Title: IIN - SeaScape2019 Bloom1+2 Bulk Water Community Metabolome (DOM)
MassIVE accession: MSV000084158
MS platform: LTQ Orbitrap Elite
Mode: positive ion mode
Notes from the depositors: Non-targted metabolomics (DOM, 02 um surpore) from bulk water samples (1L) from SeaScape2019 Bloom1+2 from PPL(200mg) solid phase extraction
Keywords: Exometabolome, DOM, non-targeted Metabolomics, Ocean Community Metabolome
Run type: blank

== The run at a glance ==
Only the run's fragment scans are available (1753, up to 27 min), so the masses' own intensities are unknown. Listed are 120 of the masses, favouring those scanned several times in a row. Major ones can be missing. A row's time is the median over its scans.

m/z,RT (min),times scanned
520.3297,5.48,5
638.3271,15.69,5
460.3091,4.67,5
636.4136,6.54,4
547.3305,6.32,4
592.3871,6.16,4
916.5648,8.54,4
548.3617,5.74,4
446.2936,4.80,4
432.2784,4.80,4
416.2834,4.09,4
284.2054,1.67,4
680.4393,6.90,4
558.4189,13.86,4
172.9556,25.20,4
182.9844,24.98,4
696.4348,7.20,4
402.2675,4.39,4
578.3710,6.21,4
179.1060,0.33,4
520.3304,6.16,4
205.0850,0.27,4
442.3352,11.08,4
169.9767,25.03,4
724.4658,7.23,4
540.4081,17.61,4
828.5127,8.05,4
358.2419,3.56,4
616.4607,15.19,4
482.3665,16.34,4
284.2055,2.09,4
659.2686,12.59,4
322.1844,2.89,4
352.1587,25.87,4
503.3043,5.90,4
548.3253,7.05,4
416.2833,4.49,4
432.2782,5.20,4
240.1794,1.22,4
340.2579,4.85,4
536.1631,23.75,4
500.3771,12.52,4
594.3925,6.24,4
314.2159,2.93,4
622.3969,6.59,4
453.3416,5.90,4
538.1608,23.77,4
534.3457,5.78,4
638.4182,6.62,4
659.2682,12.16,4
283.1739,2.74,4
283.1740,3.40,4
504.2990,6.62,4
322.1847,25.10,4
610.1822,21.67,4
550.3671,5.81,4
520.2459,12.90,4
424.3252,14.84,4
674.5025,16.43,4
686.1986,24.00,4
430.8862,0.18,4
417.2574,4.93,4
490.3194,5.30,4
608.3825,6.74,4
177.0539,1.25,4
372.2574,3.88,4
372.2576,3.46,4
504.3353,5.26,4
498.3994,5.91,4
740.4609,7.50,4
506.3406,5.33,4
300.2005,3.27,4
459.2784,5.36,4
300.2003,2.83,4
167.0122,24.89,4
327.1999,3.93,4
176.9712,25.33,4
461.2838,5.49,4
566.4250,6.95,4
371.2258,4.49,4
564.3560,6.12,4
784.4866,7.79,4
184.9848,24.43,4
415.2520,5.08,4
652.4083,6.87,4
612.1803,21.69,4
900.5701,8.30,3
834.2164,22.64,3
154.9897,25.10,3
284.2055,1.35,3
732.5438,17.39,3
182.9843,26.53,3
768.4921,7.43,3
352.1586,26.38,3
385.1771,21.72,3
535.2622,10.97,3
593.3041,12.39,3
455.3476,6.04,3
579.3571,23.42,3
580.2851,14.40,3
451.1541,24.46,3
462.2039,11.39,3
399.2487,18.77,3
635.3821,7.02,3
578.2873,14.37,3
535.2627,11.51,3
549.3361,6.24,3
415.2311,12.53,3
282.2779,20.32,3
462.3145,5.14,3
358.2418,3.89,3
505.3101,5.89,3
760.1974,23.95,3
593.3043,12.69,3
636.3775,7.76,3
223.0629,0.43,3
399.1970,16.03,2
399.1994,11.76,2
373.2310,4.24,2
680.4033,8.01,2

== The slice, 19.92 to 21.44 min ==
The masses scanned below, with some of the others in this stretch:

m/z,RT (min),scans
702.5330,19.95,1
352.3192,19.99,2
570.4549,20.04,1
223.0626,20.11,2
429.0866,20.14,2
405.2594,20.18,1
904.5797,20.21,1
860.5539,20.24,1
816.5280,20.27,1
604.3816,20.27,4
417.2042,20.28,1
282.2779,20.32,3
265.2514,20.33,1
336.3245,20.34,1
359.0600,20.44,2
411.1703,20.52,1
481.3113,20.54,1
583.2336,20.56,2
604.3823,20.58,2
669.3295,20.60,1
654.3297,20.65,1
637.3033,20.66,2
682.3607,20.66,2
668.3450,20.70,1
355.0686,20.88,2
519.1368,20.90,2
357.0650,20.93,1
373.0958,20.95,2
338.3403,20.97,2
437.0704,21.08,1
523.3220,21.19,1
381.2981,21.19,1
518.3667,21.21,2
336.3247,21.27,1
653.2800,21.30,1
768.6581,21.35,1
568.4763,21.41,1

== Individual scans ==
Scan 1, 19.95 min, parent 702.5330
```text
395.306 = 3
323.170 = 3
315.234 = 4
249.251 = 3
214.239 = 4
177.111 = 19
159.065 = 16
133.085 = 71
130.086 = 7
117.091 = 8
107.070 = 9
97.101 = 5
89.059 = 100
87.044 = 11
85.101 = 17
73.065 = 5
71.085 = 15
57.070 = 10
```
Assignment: Ion C35H76NO12+, likely [M+NH4]+ of C35H72O12; structure open. Confidence 0.92. Class: Organooxygen compounds.
Assigned peaks: 57.070: C4H9+; 71.085: C5H11+; 73.065: C4H9O+; 85.101: C6H13+; 87.044: C4H7O2+; 89.059: C4H9O2+; 97.101: C7H13+; 107.070: C4H11O3+; 117.091: C6H13O2+; 133.085: C6H13O3+; 159.065: C7H11O4+; 177.111: C8H17O4+

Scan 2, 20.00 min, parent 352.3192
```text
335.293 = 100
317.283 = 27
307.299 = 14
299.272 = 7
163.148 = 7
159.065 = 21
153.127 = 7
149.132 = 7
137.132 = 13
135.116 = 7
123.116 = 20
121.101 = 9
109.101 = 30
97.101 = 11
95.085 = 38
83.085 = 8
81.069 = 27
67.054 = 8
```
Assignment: Composition C22H42NO2+; not identified further. Confidence 0.99.
Assigned peaks: 67.054: C5H7+; 81.069: C6H9+; 83.085: C6H11+; 95.085: C7H11+; 97.101: C7H13+; 109.101: C8H13+; 121.101: C9H13+; 123.116: C9H15+; 135.116: C10H15+; 137.132: C10H17+; 149.132: C11H17+; 153.127: C10H17O+; 163.148: C12H19+; 299.272: C22H35+ (loss of 2 H2O + NH3); 307.299: C21H39O+ (loss of CH3NO); 317.283: C22H37O+ (loss of H2O + NH3); 335.293: C22H39O2+ (loss of NH3)

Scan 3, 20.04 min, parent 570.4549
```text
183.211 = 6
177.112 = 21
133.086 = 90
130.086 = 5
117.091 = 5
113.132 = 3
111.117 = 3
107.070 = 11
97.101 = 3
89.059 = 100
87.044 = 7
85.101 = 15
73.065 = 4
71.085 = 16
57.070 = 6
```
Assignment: Composition C29H64NO9+; not identified further. Confidence 1.00. Class: Organooxygen compounds.
Assigned peaks: 57.070: C4H9+; 71.085: C5H11+; 73.065: C4H9O+; 85.101: C6H13+; 87.044: C4H7O2+; 89.059: C4H9O2+; 107.070: C4H11O3+; 117.091: C6H13O2+; 133.086: C6H13O3+; 177.112: C8H17O4+; 183.211: C13H27+

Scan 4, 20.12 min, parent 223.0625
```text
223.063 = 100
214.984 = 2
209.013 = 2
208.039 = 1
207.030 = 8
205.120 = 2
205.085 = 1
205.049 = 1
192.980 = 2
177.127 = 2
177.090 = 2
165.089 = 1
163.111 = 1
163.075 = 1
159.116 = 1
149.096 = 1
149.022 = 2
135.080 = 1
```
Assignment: Fragments with one fitting formula: 135.080 C9H11O+. No formula scored well. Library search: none.

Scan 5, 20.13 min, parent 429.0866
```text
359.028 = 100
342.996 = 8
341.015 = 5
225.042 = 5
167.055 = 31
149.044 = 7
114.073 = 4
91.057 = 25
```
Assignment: Likely siloxane background ion. Confidence 0.95.

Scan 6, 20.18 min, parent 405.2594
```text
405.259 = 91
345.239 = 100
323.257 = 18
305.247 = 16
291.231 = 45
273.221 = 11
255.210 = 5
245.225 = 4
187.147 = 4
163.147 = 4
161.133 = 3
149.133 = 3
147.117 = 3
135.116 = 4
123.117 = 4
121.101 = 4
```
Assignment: Ion C22H38NaO5+, likely [M+Na]+ of C22H38O5; structure open. Confidence 0.98.
Assigned peaks: 135.116: C10H15+; 255.210: C19H27+; 273.221: C19H29O+; 291.231: C19H31O2+; 305.247: C20H33O2+; 323.257: C20H35O3+ (loss of C2H3NaO2); 345.239: C20H34NaO3+ (loss of C2H4O2); 405.259: precursor

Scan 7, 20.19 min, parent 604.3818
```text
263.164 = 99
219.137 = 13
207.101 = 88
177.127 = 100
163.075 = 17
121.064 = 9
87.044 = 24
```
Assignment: Likely Cc1cc(CCC(=O)OCCOCCOCCOC(=O)CCc2cc(C)c(O)c(C(C)(C)C)c2)cc(C(C)(C)C)c1O (C34H50O8, [M+NH4]+). Confidence 0.85. Class: Benzene and substituted derivatives.
Assigned peaks: 87.044: C4H7O2+; 121.064: C8H9O+; 163.075: C10H11O2+; 177.127: C12H17O+ from *Cc1cc(C)c(O)c(C(C)(C)C)c1; 207.101: C12H15O3+; 219.137: C14H19O2+ from *C(=O)CCc1cc(C)c(O)c(C(C)(C)C)c1; 263.164: C16H23O3+ from *CCOC(=O)CCc1cc(C)c(O)c(C(C)(C)C)c1
Candidates for C34H50O8 [M+NH4]+, with the chance of each: 85% Cc1cc(CCC(=O)OCCOCCOCCOC(=O)CCc2cc(C)c(O)c(C(C)(C)C)c2)cc(C(C)(C)C)c1O; 15% none of these

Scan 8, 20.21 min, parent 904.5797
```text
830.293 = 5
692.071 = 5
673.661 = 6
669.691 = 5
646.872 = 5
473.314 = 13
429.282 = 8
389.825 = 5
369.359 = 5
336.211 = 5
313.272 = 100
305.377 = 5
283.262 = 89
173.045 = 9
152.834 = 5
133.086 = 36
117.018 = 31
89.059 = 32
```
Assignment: Fragments with one fitting formula: 133.086 C6H13O3+, 117.018 C4H5O4+, 89.059 C4H9O2+. Commonly read as 133.086 (polyethylene glycol unit), 89.059 (polyethylene glycol unit), though other structures fit. No formula scored well. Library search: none.

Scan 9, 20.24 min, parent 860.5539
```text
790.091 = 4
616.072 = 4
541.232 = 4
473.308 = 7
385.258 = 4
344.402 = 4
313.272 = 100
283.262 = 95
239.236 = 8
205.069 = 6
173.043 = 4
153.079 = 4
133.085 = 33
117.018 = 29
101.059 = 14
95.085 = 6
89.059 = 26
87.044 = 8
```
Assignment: Fragments with one fitting formula: 133.085 C6H13O3+, 117.018 C4H5O4+, 101.059 C5H9O2+, 95.085 C7H11+, 89.059 C4H9O2+, 87.044 C4H7O2+. Commonly read as 133.085 (polyethylene glycol unit), 89.059 (polyethylene glycol unit), though other structures fit. No formula scored well. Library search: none.

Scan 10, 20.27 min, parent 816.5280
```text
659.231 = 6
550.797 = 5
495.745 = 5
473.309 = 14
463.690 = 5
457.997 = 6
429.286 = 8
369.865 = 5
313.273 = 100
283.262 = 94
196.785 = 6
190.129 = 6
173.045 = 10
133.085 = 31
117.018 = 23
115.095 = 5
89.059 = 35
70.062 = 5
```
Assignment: Fragments with one fitting formula: 133.085 C6H13O3+, 117.018 C4H5O4+, 89.059 C4H9O2+. Commonly read as 133.085 (polyethylene glycol unit), 89.059 (polyethylene glycol unit), though other structures fit. No formula scored well. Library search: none.

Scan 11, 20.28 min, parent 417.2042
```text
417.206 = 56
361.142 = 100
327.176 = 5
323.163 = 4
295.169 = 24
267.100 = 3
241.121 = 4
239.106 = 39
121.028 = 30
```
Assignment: Composition C27H29O4+; not identified further. Confidence 0.95.
Assigned peaks: 121.028: C7H5O2+; 239.106: C16H15O2+; 295.169: C20H23O2+; 361.142: C23H21O4+ (loss of C4H8); 417.206: precursor

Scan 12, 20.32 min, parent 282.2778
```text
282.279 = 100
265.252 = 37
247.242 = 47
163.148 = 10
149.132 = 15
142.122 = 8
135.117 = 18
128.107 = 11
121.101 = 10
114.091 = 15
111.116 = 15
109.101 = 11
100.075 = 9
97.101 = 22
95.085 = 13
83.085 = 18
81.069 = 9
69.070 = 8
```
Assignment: A weak lead: FA 18:1 amide, C18H35NO, [M+H]+. Confidence 0.53.
Assigned peaks: 69.070: C5H9+; 81.069: C6H9+; 83.085: C6H11+; 95.085: C7H11+; 97.101: C7H13+; 100.075: C5H10NO+; 109.101: C8H13+; 111.116: C8H15+; 114.091: C6H12NO+; 121.101: C9H13+; 128.107: C7H14NO+; 135.117: C10H15+; 142.122: C8H16NO+; 149.132: C11H17+; 247.242: C18H31+ (loss of H2O + NH3); 265.252: C18H33O+ (loss of NH3); 282.279: precursor

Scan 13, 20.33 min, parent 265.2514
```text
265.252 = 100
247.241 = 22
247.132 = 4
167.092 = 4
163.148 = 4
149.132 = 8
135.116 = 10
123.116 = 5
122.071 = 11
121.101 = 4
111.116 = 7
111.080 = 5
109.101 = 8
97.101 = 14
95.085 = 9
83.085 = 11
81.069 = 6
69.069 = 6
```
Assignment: Appears at about the same time as scan 12, and together they fit one molecule, C18H35NO, as [M+H]+ there and [M+H-NH3]+ here. The ion is then C18H33O+.
Assigned peaks: 69.069: C5H9+; 81.069: C6H9+; 83.085: C6H11+; 95.085: C7H11+; 97.101: C7H13+; 109.101: C8H13+; 111.080: C7H11O+; 111.116: C8H15+; 121.101: C9H13+; 123.116: C9H15+; 135.116: C10H15+; 149.132: C11H17+; 163.148: C12H19+; 247.241: C18H31+ (loss of H2O); 265.252: precursor

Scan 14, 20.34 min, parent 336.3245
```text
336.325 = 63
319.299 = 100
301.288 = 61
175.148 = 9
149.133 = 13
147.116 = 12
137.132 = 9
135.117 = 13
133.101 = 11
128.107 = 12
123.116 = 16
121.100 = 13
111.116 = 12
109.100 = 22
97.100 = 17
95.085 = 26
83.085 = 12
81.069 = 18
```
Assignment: A weak lead: FA 22:2 amide, C22H41NO, [M+H]+. Confidence 0.79.
Assigned peaks: 81.069: C6H9+; 83.085: C6H11+; 95.085: C7H11+; 97.100: C7H13+; 109.100: C8H13+; 111.116: C8H15+; 121.100: C9H13+; 123.116: C9H15+; 128.107: C7H14NO+; 133.101: C10H13+; 135.117: C10H15+; 137.132: C10H17+; 147.116: C11H15+; 149.133: C11H17+; 175.148: C13H19+; 301.288: C22H37+ (loss of H2O + NH3); 319.299: C22H39O+ (loss of NH3); 336.325: precursor

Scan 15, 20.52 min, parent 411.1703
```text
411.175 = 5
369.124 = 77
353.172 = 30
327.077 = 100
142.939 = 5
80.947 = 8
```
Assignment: [M+H]+ of C24H27O4P; probably Bis(2-isopropylphenyl) phenyl phosphate, CC(C)c1ccccc1OP(=O)(Oc1ccccc1)Oc1ccccc1C(C)C or a near isomer. Confidence 0.77.
Assigned peaks: 327.077: C18H16O4P+ (loss of C6H12); 369.124: C21H22O4P+ (loss of C3H6); 411.175: precursor
Candidates for C24H27O4P [M+H]+, with the chance of each: 36% Bis(2-isopropylphenyl) phenyl phosphate, CC(C)c1ccccc1OP(=O)(Oc1ccccc1)Oc1ccccc1C(C)C; 12% [3,4-di(propan-2-yl)phenyl] diphenyl phosphate, CC(C)c1ccc(OP(=O)(Oc2ccccc2)Oc2ccccc2)cc1C(C)C; 7% [2,3-di(propan-2-yl)phenyl] diphenyl phosphate, CC(C)c1cccc(OP(=O)(Oc2ccccc2)Oc2ccccc2)c1C(C)C; 7% CC(C)c1ccc(OP(=O)(Oc2ccccc2)Oc2ccccc2C(C)C)cc1; 6% CC(C)c1ccc(-c2ccc(OP(=O)(O)Oc3ccccc3)cc2)cc1C(C)C; 32% none of these

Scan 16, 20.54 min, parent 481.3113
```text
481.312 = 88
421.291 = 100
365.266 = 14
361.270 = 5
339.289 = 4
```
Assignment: Ion C25H46NaO7+, likely [M+Na]+ of C25H46O7; structure open. Confidence 1.00. Class: Fatty Acyls.
Assigned peaks: 361.270: C21H38NaO3+; 365.266: C20H38NaO4+; 421.291: C23H42NaO5+ (loss of C2H4O2); 481.312: precursor
Candidates for C25H46O7 [M+Na]+, with the chance of each: 10% CCCCCCCCCCCCCCCC(CC(=O)OC(CO)COC(C)=O)OC(C)=O; 90% none of these

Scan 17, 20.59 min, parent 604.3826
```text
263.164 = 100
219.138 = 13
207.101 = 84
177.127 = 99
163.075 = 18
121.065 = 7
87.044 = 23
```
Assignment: Likely Cc1cc(CCC(=O)OCCOCCOCCOC(=O)CCc2cc(C)c(O)c(C(C)(C)C)c2)cc(C(C)(C)C)c1O (C34H50O8, [M+NH4]+). Confidence 0.85. Class: Benzene and substituted derivatives.
Assigned peaks: 87.044: C4H7O2+; 121.065: C8H9O+; 163.075: C10H11O2+; 177.127: C12H17O+ from *Cc1cc(C)c(O)c(C(C)(C)C)c1; 207.101: C12H15O3+; 219.138: C14H19O2+ from *C(=O)CCc1cc(C)c(O)c(C(C)(C)C)c1; 263.164: C16H23O3+ from *CCOC(=O)CCc1cc(C)c(O)c(C(C)(C)C)c1
Candidates for C34H50O8 [M+NH4]+, with the chance of each: 85% Cc1cc(CCC(=O)OCCOCCOCCOC(=O)CCc2cc(C)c(O)c(C(C)(C)C)c2)cc(C(C)(C)C)c1O; 15% none of these

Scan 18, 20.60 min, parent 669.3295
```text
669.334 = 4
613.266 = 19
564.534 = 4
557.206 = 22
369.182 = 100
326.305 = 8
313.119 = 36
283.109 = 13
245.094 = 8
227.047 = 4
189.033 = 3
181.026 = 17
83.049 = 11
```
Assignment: Ion formula probably C34H55O9P2+. This spectrum alone may not be enough to confirm it. Confidence 0.51.
Assigned peaks: 83.049: C5H7O+; 181.026: C5H10O5P+; 245.094: C11H18O4P+; 283.109: C14H20O4P+; 313.119: C15H22O5P+; 369.182: C19H30O5P+; 557.206: C26H39O9P2+; 613.266: C30H47O9P2+ (loss of C4H8); 669.334: precursor

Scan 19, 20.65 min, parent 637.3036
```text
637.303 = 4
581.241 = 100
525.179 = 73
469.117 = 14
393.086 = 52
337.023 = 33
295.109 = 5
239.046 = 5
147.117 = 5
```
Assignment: [M+H]+ of C33H50O8P2; best candidate, uncertain: CC(C)(C)c1ccc(OP2(=O)OCC3(CO2)COP(=O)(Oc2ccc(C(C)(C)C)cc2C(C)(C)C)OC3)c(C(C)(C)C)c1. Confidence 0.65. Class: Organic phosphoric acids and derivatives.
Assigned peaks: 147.117: C11H15+; 239.046: C11H12O4P+; 295.109: C15H20O4P+; 337.023: C11H15O8P2+; 393.086: C15H23O8P2+; 469.117: C21H27O8P2+; 525.179: C25H35O8P2+; 581.241: C29H43O8P2+ (loss of C4H8); 637.303: precursor
Candidates for C33H50O8P2 [M+H]+, with the chance of each: 65% CC(C)(C)c1ccc(OP2(=O)OCC3(CO2)COP(=O)(Oc2ccc(C(C)(C)C)cc2C(C)(C)C)OC3)c(C(C)(C)C)c1; 35% none of these

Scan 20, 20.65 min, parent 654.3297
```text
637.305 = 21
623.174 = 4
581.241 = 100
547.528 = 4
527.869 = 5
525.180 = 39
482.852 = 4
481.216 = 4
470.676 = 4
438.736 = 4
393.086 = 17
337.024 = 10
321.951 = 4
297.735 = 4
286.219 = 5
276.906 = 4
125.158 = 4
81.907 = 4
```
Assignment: Appears at about the same time as scan 19, and the two masses fit one molecule, C33H50O8P2, as [M+H]+ there and [M+NH4]+ here. [M+NH4]+ of C33H50O8P2; best candidate, uncertain: CC(C)(C)c1ccc(OP2(=O)OCC3(CO2)COP(=O)(Oc2ccc(C(C)(C)C)cc2C(C)(C)C)OC3)c(C(C)(C)C)c1. This scan alone may not settle the call. Confidence 0.60.
Assigned peaks: 337.024: C18H10O5P+; 393.086: C15H23O8P2+; 525.180: C25H35O8P2+; 581.241: C29H43O8P2+ (loss of C4H11N); 637.305: C33H51O8P2+ (loss of NH3)
Candidates for C33H50O8P2 [M+NH4]+, with the chance of each: 60% CC(C)(C)c1ccc(OP2(=O)OCC3(CO2)COP(=O)(Oc2ccc(C(C)(C)C)cc2C(C)(C)C)OC3)c(C(C)(C)C)c1; 40% none of these

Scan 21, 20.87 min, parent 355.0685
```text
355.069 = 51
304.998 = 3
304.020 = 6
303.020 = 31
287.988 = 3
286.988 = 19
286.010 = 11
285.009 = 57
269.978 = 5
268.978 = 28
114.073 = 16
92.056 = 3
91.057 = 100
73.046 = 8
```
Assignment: Likely siloxane background ion. Confidence 0.95.

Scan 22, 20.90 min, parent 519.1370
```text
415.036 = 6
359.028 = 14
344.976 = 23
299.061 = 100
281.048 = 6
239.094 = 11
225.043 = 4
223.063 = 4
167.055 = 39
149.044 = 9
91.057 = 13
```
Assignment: Likely siloxane background ion. Confidence 0.95.

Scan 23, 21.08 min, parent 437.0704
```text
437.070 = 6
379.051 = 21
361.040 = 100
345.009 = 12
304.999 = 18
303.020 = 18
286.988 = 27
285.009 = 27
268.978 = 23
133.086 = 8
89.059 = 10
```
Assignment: Fragments with one fitting formula: 133.086 C6H13O3+, 89.059 C4H9O2+. No formula scored well. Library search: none.

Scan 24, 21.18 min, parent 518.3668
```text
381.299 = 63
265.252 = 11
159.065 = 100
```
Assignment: Ion C27H52NO8+, likely [M+NH4]+ of C27H48O8; structure open. Confidence 1.00.
Assigned peaks: 159.065: C7H11O4+; 265.252: C18H33O+; 381.299: C23H41O4+
Candidates for C27H48O8 [M+NH4]+, with the chance of each: 45% 2,3-diacetyloxypropyl 12-acetyloxyoctadecanoate, CCCCCCC(CCCCCCCCCCC(=O)OCC(COC(C)=O)OC(C)=O)OC(C)=O; 7% 1,3-diacetyloxypropan-2-yl 12-acetyloxyoctadecanoate, CCCCCCC(CCCCCCCCCCC(=O)OC(COC(C)=O)COC(C)=O)OC(C)=O; 6% CCCCCCCC(CCCCCCCCCC(=O)OCC(COC(C)=O)OC(C)=O)OC(C)=O; 4% 2,3-diacetyloxypropyl 9-acetyloxyoctadecanoate, CCCCCCCCCC(CCCCCCCC(=O)OCC(COC(C)=O)OC(C)=O)OC(C)=O; 3% 1,3-diacetyloxypropan-2-yl 10-acetyloxyoctadecanoate, CCCCCCCCC(CCCCCCCCC(=O)OC(COC(C)=O)COC(C)=O)OC(C)=O; 35% none of these

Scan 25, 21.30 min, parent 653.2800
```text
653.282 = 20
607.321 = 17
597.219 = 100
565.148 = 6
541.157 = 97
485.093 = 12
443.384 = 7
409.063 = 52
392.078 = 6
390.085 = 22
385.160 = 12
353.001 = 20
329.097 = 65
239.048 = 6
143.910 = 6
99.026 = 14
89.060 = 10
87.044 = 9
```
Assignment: Precursor loses C4H8 to 597.219. Fragments with one fitting formula: 89.060 C4H9O2+, 87.044 C4H7O2+. Candidate ion formulas, none certain: C36H42N2NaO8+ 0.14. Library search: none.

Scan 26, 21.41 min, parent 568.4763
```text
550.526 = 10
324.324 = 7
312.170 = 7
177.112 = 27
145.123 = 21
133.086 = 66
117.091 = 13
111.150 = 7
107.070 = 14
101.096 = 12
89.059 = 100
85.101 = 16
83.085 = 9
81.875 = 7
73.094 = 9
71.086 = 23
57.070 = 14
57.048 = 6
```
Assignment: Tentatively CCCCCCCCCCCCCCCCOCCOCCOCCOCCOCCOCCOCCO or a related isomer (C30H62O8, [M+NH4]+). Confidence 0.61. Class: Organooxygen compounds.
Assigned peaks: 57.070: C4H9+; 71.086: C5H11+; 83.085: C6H11+; 85.101: C6H13+; 101.096: C6H13O+; 107.070: C4H11O3+; 117.091: C6H13O2+; 145.123: C8H17O2+

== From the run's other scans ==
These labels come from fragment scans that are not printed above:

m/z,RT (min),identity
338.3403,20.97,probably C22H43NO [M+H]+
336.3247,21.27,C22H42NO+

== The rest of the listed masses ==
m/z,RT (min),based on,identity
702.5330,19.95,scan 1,probably C35H72O12 [M+NH4]+
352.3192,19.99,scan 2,C22H42NO2+
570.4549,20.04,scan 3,C29H64NO9+
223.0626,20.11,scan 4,no label
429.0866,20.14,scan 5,probably a siloxane background ion
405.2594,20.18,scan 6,probably C22H38O5 [M+Na]+
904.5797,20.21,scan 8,no label
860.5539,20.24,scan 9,no label
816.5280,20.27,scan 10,no label
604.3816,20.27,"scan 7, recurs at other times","likely Cc1cc(CCC(=O)OCCOCCOCCOC(=O)CCc2cc(C)c(O)c(C(C)(C)C)c2)cc(C(C)(C)C)c1O, C34H50O8 [M+NH4]+, usually a lab contaminant (perhaps background, or a peak's tail)"
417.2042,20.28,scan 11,C27H29O4+
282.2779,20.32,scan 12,"tentatively FA 18:1 amide, C18H35NO [M+H]+, usually a lab contaminant"
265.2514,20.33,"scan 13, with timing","probably [M+H-NH3]+ of the molecule that gives 282.2779 (tentatively FA 18:1 amide), usually a lab contaminant"
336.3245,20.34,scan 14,"tentatively FA 22:2 amide, C22H41NO [M+H]+, usually a lab contaminant"
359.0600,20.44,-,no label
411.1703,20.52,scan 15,"likely Bis(2-isopropylphenyl) phenyl phosphate or an isomer, C24H27O4P [M+H]+, usually a lab contaminant"
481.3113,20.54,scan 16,probably C25H46O7 [M+Na]+
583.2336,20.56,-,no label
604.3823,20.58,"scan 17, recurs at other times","likely Cc1cc(CCC(=O)OCCOCCOCCOC(=O)CCc2cc(C)c(O)c(C(C)(C)C)c2)cc(C(C)(C)C)c1O, C34H50O8 [M+NH4]+, usually a lab contaminant (perhaps background, or a peak's tail)"
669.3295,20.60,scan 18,tentatively C34H55O9P2+
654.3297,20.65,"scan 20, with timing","probably [M+NH4]+ of the molecule that gives 637.3033 (C33H50O8P2), usually a lab contaminant"
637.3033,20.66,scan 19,"tentatively CC(C)(C)c1ccc(OP2(=O)OCC3(CO2)COP(=O)(Oc2ccc(C(C)(C)C)cc2C(C)(C)C)OC3)c(C(C)(C)C)c1, C33H50O8P2 [M+H]+, usually a lab contaminant"
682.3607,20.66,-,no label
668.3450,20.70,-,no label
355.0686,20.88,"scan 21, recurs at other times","probably a siloxane background ion (perhaps background, or a peak's tail)"
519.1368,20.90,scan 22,probably a siloxane background ion
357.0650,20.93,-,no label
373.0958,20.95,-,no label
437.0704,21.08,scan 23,no label
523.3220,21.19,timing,probably [M+Na]+ of the molecule that gives 518.3667 (C27H48O8)
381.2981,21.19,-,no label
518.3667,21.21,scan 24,probably C27H48O8 [M+NH4]+
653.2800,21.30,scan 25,no label
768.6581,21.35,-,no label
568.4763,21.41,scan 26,"tentatively CCCCCCCCCCCCCCCCOCCOCCOCCOCCOCCOCCOCCO or an isomer, C30H62O8 [M+NH4]+, usually a lab contaminant"

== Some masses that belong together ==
- At 20.32 min, 2 masses probably come from one molecule, tentatively FA 18:1 amide (C18H35NO), usually a lab contaminant: 282.2779 [M+H]+ and 265.2514 [M+H-NH3]+.
- At 20.66 min, 2 masses probably come from one molecule, tentatively CC(C)(C)c1ccc(OP2(=O)OCC3(CO2)COP(=O)(Oc2ccc(C(C)(C)C)cc2C(C)(C)C)OC3)c(C(C)(C)C)c1 (C33H50O8P2), usually a lab contaminant: 637.3033 [M+H]+ and 654.3297 [M+NH4]+.
- At 21.21 min, 2 masses probably come from one molecule, C27H48O8: 518.3667 [M+NH4]+ and 523.3220 [M+Na]+.